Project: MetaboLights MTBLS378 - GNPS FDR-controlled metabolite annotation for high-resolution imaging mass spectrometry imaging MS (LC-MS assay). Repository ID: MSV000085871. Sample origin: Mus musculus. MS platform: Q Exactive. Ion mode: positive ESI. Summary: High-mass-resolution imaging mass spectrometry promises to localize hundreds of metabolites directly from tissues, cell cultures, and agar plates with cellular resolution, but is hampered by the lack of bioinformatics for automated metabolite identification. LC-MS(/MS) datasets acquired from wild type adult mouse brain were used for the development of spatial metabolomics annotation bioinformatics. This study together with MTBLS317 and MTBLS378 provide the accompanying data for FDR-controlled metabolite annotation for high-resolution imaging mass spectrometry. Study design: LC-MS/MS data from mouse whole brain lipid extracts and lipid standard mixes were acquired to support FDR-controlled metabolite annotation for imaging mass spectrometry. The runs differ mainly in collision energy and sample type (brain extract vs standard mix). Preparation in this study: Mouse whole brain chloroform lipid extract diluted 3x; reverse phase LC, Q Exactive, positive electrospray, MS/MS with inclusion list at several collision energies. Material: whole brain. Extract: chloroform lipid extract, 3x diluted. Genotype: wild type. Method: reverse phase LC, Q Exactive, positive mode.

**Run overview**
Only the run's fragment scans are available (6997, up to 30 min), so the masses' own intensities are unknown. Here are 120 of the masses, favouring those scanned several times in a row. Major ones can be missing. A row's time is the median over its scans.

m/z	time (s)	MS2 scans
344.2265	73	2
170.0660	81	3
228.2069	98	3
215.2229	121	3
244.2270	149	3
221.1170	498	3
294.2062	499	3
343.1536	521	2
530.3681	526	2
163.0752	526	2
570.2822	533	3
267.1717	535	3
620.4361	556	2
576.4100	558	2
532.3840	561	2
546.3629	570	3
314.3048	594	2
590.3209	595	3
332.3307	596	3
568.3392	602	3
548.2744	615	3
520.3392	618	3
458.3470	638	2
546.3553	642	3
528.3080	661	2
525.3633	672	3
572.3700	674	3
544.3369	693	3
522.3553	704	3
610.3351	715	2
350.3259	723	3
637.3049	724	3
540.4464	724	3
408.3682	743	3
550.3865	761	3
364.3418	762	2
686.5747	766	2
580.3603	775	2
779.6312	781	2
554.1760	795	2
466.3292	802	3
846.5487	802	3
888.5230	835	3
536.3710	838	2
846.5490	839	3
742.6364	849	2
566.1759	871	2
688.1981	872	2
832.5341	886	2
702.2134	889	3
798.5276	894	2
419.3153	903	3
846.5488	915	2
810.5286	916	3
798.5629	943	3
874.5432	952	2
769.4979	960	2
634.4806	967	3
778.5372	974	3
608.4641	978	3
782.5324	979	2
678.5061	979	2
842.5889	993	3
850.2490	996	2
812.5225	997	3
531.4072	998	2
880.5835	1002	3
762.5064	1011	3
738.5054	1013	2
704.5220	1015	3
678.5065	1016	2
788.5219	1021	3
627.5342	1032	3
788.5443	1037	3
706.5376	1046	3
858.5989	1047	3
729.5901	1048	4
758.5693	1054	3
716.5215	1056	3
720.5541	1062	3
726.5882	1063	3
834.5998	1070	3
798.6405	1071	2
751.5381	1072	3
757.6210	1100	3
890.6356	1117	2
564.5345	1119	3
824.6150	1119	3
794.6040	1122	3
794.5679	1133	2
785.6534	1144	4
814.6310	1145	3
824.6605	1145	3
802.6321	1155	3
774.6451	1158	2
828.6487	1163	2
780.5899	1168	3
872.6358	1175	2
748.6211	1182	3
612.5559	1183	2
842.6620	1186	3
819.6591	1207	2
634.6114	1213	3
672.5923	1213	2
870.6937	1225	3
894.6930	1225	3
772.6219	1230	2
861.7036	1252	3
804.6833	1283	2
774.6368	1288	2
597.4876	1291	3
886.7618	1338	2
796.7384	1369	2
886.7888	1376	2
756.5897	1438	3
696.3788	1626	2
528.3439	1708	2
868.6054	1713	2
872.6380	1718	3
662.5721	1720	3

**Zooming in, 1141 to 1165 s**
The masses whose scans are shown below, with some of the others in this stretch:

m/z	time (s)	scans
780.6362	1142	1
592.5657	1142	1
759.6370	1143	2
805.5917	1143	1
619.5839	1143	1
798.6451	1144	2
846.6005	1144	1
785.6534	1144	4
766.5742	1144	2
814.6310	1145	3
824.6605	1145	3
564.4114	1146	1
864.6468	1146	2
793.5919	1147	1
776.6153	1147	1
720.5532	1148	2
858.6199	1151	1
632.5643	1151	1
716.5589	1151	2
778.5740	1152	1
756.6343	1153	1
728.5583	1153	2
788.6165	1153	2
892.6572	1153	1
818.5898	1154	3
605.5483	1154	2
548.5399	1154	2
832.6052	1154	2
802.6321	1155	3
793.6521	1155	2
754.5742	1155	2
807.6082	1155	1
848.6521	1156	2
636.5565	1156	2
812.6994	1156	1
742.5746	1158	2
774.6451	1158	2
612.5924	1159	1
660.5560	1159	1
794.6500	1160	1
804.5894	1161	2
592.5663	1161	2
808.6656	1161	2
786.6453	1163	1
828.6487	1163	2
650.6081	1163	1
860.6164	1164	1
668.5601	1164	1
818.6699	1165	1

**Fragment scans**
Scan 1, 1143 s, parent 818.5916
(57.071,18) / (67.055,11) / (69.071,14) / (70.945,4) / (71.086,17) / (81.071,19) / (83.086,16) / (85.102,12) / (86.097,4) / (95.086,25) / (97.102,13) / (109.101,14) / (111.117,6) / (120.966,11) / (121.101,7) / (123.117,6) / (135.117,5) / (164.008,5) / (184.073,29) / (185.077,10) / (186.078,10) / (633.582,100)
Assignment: Lipid: PS 38:1 (C44H84NO10P, [M+H]+). Sum composition; the individual chains are not resolved.
Peak assignments:
57.071 = C4H9+
67.055 = C5H7+
69.071 = C5H9+
71.086 = C5H11+
81.071 = C6H9+
83.086 = C6H11+
85.102 = C6H13+
95.086 = C7H11+
97.102 = C7H13+
109.101 = C8H13+
111.117 = C8H15+
121.101 = C9H13+
123.117 = C9H15+
135.117 = C10H15+
186.078 = C8H12NO4+
633.582 = C41H77O4+

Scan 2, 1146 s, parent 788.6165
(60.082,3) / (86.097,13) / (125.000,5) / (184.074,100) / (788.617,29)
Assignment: PC 36:1, C44H86NO8P, [M+H]+; phosphatidylcholine by its class-specific fragments.
Peak assignments:
86.097 = C5H12N+
125.000 = C2H6O4P+
788.617 = precursor

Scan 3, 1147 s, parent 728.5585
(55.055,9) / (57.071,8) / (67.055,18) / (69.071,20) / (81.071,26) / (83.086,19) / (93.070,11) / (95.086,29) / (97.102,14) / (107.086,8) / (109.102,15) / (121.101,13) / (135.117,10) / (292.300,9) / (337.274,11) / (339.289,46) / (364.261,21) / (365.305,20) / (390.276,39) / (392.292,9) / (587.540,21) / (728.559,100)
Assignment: The ion is C41H79NO7P+. Class: Glycerophospholipids.
Peak assignments:
55.055 = C4H7+
57.071 = C4H9+
67.055 = C5H7+
69.071 = C5H9+
81.071 = C6H9+
83.086 = C6H11+
93.070 = C7H9+
95.086 = C7H11+
97.102 = C7H13+
107.086 = C8H11+
109.102 = C8H13+
121.101 = C9H13+
135.117 = C10H15+
337.274 = C21H37O3+
364.261 = C22H36O4+•
365.305 = C23H41O3+
390.276 = C24H38O4+•
392.292 = C20H43NO4P+
587.540 = C39H71O3+
728.559 = precursor

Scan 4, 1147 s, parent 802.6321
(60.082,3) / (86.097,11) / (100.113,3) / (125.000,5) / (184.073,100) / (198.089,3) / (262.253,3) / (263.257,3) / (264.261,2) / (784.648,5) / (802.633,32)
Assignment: phosphatidylcholine; PC 37:1; C45H88NO8P; [M+H]+.
Peak assignments:
86.097 = C5H12N+
125.000 = C2H6O4P+
802.633 = precursor

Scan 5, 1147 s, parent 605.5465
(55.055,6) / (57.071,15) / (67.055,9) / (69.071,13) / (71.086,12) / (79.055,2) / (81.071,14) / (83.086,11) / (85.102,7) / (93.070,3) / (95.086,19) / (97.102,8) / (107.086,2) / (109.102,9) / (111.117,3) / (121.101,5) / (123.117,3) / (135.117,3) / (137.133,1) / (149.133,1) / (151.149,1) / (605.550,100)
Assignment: Ion C39H73O4+, likely [M+H-H2O]+ of C39H74O5; structure open. Class: Glycerolipids.
Peak assignments:
55.055 = C4H7+
57.071 = C4H9+
67.055 = C5H7+
69.071 = C5H9+
71.086 = C5H11+
79.055 = C6H7+
81.071 = C6H9+
83.086 = C6H11+
85.102 = C6H13+
93.070 = C7H9+
95.086 = C7H11+
97.102 = C7H13+
107.086 = C8H11+
109.102 = C8H13+
111.117 = C8H15+
121.101 = C9H13+
123.117 = C9H15+
135.117 = C10H15+
137.133 = C10H17+
149.133 = C11H17+
605.550 = precursor

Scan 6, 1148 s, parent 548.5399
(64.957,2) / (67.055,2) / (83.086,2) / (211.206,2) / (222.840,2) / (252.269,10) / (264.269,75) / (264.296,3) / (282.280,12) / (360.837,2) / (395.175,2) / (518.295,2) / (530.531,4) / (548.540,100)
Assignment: The ion is C36H70NO2+. Class: Sphingolipids.
Peak assignments:
252.269 = C17H34N+
264.269 = C18H34N+
282.280 = C18H36NO+
530.531 = C36H68NO+
548.540 = precursor

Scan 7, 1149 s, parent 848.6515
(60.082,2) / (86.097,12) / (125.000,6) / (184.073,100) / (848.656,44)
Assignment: [M+H]+ of PC O-42:6, C50H90NO7P (rule-based lipid annotation).
Peak assignments:
86.097 = C5H12N+
125.000 = C2H6O4P+
848.656 = precursor

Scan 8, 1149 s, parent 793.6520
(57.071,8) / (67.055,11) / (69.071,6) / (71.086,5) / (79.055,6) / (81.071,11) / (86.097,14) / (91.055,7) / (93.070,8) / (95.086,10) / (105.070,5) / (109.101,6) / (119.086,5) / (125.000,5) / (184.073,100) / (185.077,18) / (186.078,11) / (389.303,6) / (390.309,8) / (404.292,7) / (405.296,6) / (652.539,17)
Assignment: Low-mass fragments fit 119.086 C9H11+, 109.101 C8H13+, 105.070 C8H9+, 95.086 C7H11+, 93.070 C7H9+, 91.055 C7H7+, 86.097 C5H12N+, 81.071 C6H9+, 79.055 C6H7+, 71.086 C5H11+, 69.071 C5H9+, 67.055 C5H7+, 57.071 C4H9+. Formula: undetermined. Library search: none.

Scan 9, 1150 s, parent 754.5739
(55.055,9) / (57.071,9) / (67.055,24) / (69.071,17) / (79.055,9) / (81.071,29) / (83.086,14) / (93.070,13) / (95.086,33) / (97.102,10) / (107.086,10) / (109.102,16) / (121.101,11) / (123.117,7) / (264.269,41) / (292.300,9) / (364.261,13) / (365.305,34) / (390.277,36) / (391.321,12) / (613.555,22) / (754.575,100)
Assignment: Ion formula probably C43H81NO7P+. Class: Glycerophospholipids.
Peak assignments:
55.055 = C4H7+
57.071 = C4H9+
67.055 = C5H7+
69.071 = C5H9+
79.055 = C6H7+
81.071 = C6H9+
83.086 = C6H11+
93.070 = C7H9+
95.086 = C7H11+
97.102 = C7H13+
107.086 = C8H11+
109.102 = C8H13+
121.101 = C9H13+
123.117 = C9H15+
264.269 = C18H34N+
364.261 = C22H36O4+•
390.277 = C24H38O4+•
391.321 = C25H43O3+
754.575 = precursor

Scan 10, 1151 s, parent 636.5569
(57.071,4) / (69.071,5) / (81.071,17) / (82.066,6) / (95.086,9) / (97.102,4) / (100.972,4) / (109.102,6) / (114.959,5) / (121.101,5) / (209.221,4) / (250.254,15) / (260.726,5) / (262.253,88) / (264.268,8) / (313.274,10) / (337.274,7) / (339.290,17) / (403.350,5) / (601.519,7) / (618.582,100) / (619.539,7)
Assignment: Ion formula probably C39H74NO5+.

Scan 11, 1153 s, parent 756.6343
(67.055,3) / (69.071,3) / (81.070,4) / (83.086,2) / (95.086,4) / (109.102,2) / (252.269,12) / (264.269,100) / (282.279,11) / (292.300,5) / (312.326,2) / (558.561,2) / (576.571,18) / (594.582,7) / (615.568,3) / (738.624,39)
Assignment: HexCer 18:1;O2/20:0, C44H85NO8, [M+H]+; hexosylceramide by its class-specific fragments.
Peak assignments:
95.086 = C7H11+
264.269 = C18H34N+
594.582 = C38H76NO3+
738.624 = C44H84NO7+

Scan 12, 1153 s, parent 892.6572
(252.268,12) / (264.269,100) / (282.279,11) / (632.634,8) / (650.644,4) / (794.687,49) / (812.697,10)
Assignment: Ion C48H94NO11S+, likely [M+H]+ of C48H93NO11S; structure open. Class: Sphingolipids.
Peak assignments:
264.269 = C18H34N+
650.644 = C42H84NO3+
794.687 = C48H92NO7+

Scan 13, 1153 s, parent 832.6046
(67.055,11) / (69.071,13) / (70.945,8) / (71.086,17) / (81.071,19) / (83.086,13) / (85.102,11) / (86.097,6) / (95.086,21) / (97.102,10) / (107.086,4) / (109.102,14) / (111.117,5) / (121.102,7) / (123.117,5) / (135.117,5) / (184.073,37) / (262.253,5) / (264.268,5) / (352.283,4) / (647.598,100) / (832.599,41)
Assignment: PS 39:1, C45H86NO10P, [M+H]+; phosphatidylserine by its class-specific fragments.
Peak assignments:
67.055 = C5H7+
69.071 = C5H9+
71.086 = C5H11+
81.071 = C6H9+
83.086 = C6H11+
85.102 = C6H13+
95.086 = C7H11+
97.102 = C7H13+
107.086 = C8H11+
109.102 = C8H13+
111.117 = C8H15+
121.102 = C9H13+
123.117 = C9H15+
135.117 = C10H15+
262.253 = C18H32N+
647.598 = C42H79O4+

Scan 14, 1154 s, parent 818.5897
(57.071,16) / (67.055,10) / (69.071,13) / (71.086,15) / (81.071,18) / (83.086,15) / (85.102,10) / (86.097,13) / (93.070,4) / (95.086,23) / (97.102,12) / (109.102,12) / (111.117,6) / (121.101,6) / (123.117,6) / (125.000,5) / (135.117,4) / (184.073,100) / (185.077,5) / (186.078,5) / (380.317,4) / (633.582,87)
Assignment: phosphatidylserine; PS 38:1; C44H84NO10P; [M+H]+.
Peak assignments:
57.071 = C4H9+
67.055 = C5H7+
69.071 = C5H9+
71.086 = C5H11+
81.071 = C6H9+
83.086 = C6H11+
85.102 = C6H13+
95.086 = C7H11+
97.102 = C7H13+
109.102 = C8H13+
111.117 = C8H15+
121.101 = C9H13+
123.117 = C9H15+
633.582 = C41H77O4+

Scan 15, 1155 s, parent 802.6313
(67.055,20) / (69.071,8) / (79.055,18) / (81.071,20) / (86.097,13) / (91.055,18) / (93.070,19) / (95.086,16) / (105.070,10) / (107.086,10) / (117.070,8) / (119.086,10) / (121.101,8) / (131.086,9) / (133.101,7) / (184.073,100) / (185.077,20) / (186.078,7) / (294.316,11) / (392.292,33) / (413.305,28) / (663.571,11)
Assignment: phosphatidylcholine; PC 37:1; C45H88NO8P; [M+H]+.
Peak assignments:
67.055 = C5H7+
69.071 = C5H9+
79.055 = C6H7+
81.071 = C6H9+
86.097 = C5H12N+
91.055 = C7H7+
93.070 = C7H9+
95.086 = C7H11+
105.070 = C8H9+
107.086 = C8H11+
117.070 = C9H9+
119.086 = C9H11+
121.101 = C9H13+
131.086 = C10H11+
133.101 = C10H13+
294.316 = C20H40N+
392.292 = C20H43NO4P+
663.571 = C38H80O6P+

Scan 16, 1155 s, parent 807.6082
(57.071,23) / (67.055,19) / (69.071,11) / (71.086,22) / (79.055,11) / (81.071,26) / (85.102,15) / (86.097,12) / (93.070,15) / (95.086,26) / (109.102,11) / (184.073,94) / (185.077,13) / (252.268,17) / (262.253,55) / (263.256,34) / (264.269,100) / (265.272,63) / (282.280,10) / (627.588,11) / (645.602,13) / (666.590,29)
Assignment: Low-mass fragments fit 109.102 C8H13+, 95.086 C7H11+, 93.070 C7H9+, 86.097 C5H12N+, 85.102 C6H13+, 81.071 C6H9+, 79.055 C6H7+, 71.086 C5H11+, 69.071 C5H9+, 67.055 C5H7+. Formula: undetermined. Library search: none.

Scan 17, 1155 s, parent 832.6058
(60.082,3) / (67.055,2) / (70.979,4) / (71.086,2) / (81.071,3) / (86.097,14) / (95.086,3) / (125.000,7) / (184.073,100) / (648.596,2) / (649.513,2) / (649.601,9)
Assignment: Likely the lipid PS 39:1 (C45H86NO10P, [M+H]+). A better scan would help confirm this.
Peak assignments:
86.097 = C5H12N+
125.000 = C2H6O4P+

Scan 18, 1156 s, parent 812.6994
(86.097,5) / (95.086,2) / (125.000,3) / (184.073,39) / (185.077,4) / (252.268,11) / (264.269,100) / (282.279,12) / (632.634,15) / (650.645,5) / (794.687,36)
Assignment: hexosylceramide; HexCer 18:1;O2/24:0; C48H93NO8; [M+H]+. Double-bond positions are not determined.
Peak assignments:
264.269 = C18H34N+
632.634 = C42H82NO2+
650.645 = C42H84NO3+

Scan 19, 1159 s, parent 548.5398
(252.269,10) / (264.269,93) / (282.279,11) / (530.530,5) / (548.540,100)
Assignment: The ion is C36H70NO2+. Class: Sphingolipids.
Peak assignments:
252.269 = C17H34N+
264.269 = C18H34N+
282.279 = C18H36NO+
530.530 = C36H68NO+
548.540 = precursor

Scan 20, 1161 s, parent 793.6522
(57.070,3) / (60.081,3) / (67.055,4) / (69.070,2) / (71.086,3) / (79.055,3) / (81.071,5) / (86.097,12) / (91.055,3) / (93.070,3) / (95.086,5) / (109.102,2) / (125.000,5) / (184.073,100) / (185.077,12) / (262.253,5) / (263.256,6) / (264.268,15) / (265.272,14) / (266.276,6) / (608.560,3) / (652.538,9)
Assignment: Low-mass fragments fit 95.086 C7H11+, 86.097 C5H12N+, 81.071 C6H9+. Formula: undetermined. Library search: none.

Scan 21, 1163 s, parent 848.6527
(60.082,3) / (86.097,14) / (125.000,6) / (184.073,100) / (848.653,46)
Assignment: Level 3: PC O-42:6 | C50H90NO7P | [M+H]+.
Peak assignments:
86.097 = C5H12N+
125.000 = C2H6O4P+
848.653 = precursor

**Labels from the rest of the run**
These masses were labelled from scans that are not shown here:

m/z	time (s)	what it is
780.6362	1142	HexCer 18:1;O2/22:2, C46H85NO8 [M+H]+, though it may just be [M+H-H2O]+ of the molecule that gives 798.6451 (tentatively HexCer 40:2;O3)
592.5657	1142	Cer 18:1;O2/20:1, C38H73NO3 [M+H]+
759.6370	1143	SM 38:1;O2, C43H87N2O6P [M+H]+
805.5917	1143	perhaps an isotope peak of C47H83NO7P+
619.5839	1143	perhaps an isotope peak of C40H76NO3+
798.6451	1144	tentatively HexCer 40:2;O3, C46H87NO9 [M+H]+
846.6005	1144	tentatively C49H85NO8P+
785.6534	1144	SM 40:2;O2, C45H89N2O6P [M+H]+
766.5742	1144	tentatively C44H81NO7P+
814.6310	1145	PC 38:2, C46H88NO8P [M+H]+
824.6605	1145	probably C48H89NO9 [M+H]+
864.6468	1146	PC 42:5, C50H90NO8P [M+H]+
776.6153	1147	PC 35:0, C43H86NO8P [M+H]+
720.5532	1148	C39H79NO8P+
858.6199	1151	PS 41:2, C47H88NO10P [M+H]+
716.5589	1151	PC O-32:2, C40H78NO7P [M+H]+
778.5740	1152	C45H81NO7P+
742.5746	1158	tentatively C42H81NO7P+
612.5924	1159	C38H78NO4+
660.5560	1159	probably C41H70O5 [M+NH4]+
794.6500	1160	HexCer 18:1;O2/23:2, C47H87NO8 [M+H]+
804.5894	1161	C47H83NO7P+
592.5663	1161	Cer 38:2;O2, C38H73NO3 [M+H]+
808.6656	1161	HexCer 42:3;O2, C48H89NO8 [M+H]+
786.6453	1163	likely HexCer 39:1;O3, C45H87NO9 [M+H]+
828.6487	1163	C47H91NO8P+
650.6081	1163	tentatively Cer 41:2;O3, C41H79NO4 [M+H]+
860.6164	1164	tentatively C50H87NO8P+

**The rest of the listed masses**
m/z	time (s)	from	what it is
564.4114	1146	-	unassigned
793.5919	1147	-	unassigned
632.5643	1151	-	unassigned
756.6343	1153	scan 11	HexCer 18:1;O2/20:0, C44H85NO8 [M+H]+
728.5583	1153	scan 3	C41H79NO7P+
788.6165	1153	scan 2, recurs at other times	PC 36:1, C44H86NO8P [M+H]+ (perhaps background, or a peak's tail)
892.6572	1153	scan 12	probably C48H93NO11S [M+H]+
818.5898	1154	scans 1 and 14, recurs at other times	PS 38:1, C44H84NO10P [M+H]+ (perhaps background, or a peak's tail)
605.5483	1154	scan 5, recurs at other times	probably C39H74O5 [M+H-H2O]+ (perhaps background, or a peak's tail)
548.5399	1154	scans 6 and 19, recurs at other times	C36H70NO2+ (perhaps background, or a peak's tail)
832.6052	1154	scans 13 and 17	PS 39:1, C45H86NO10P [M+H]+
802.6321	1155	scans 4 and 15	PC 37:1, C45H88NO8P [M+H]+
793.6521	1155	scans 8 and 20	unassigned
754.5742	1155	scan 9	tentatively C43H81NO7P+
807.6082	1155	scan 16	unassigned
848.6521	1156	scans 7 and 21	PC O-42:6, C50H90NO7P [M+H]+
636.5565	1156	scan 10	tentatively C39H74NO5+
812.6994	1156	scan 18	HexCer 18:1;O2/24:0, C48H93NO8 [M+H]+
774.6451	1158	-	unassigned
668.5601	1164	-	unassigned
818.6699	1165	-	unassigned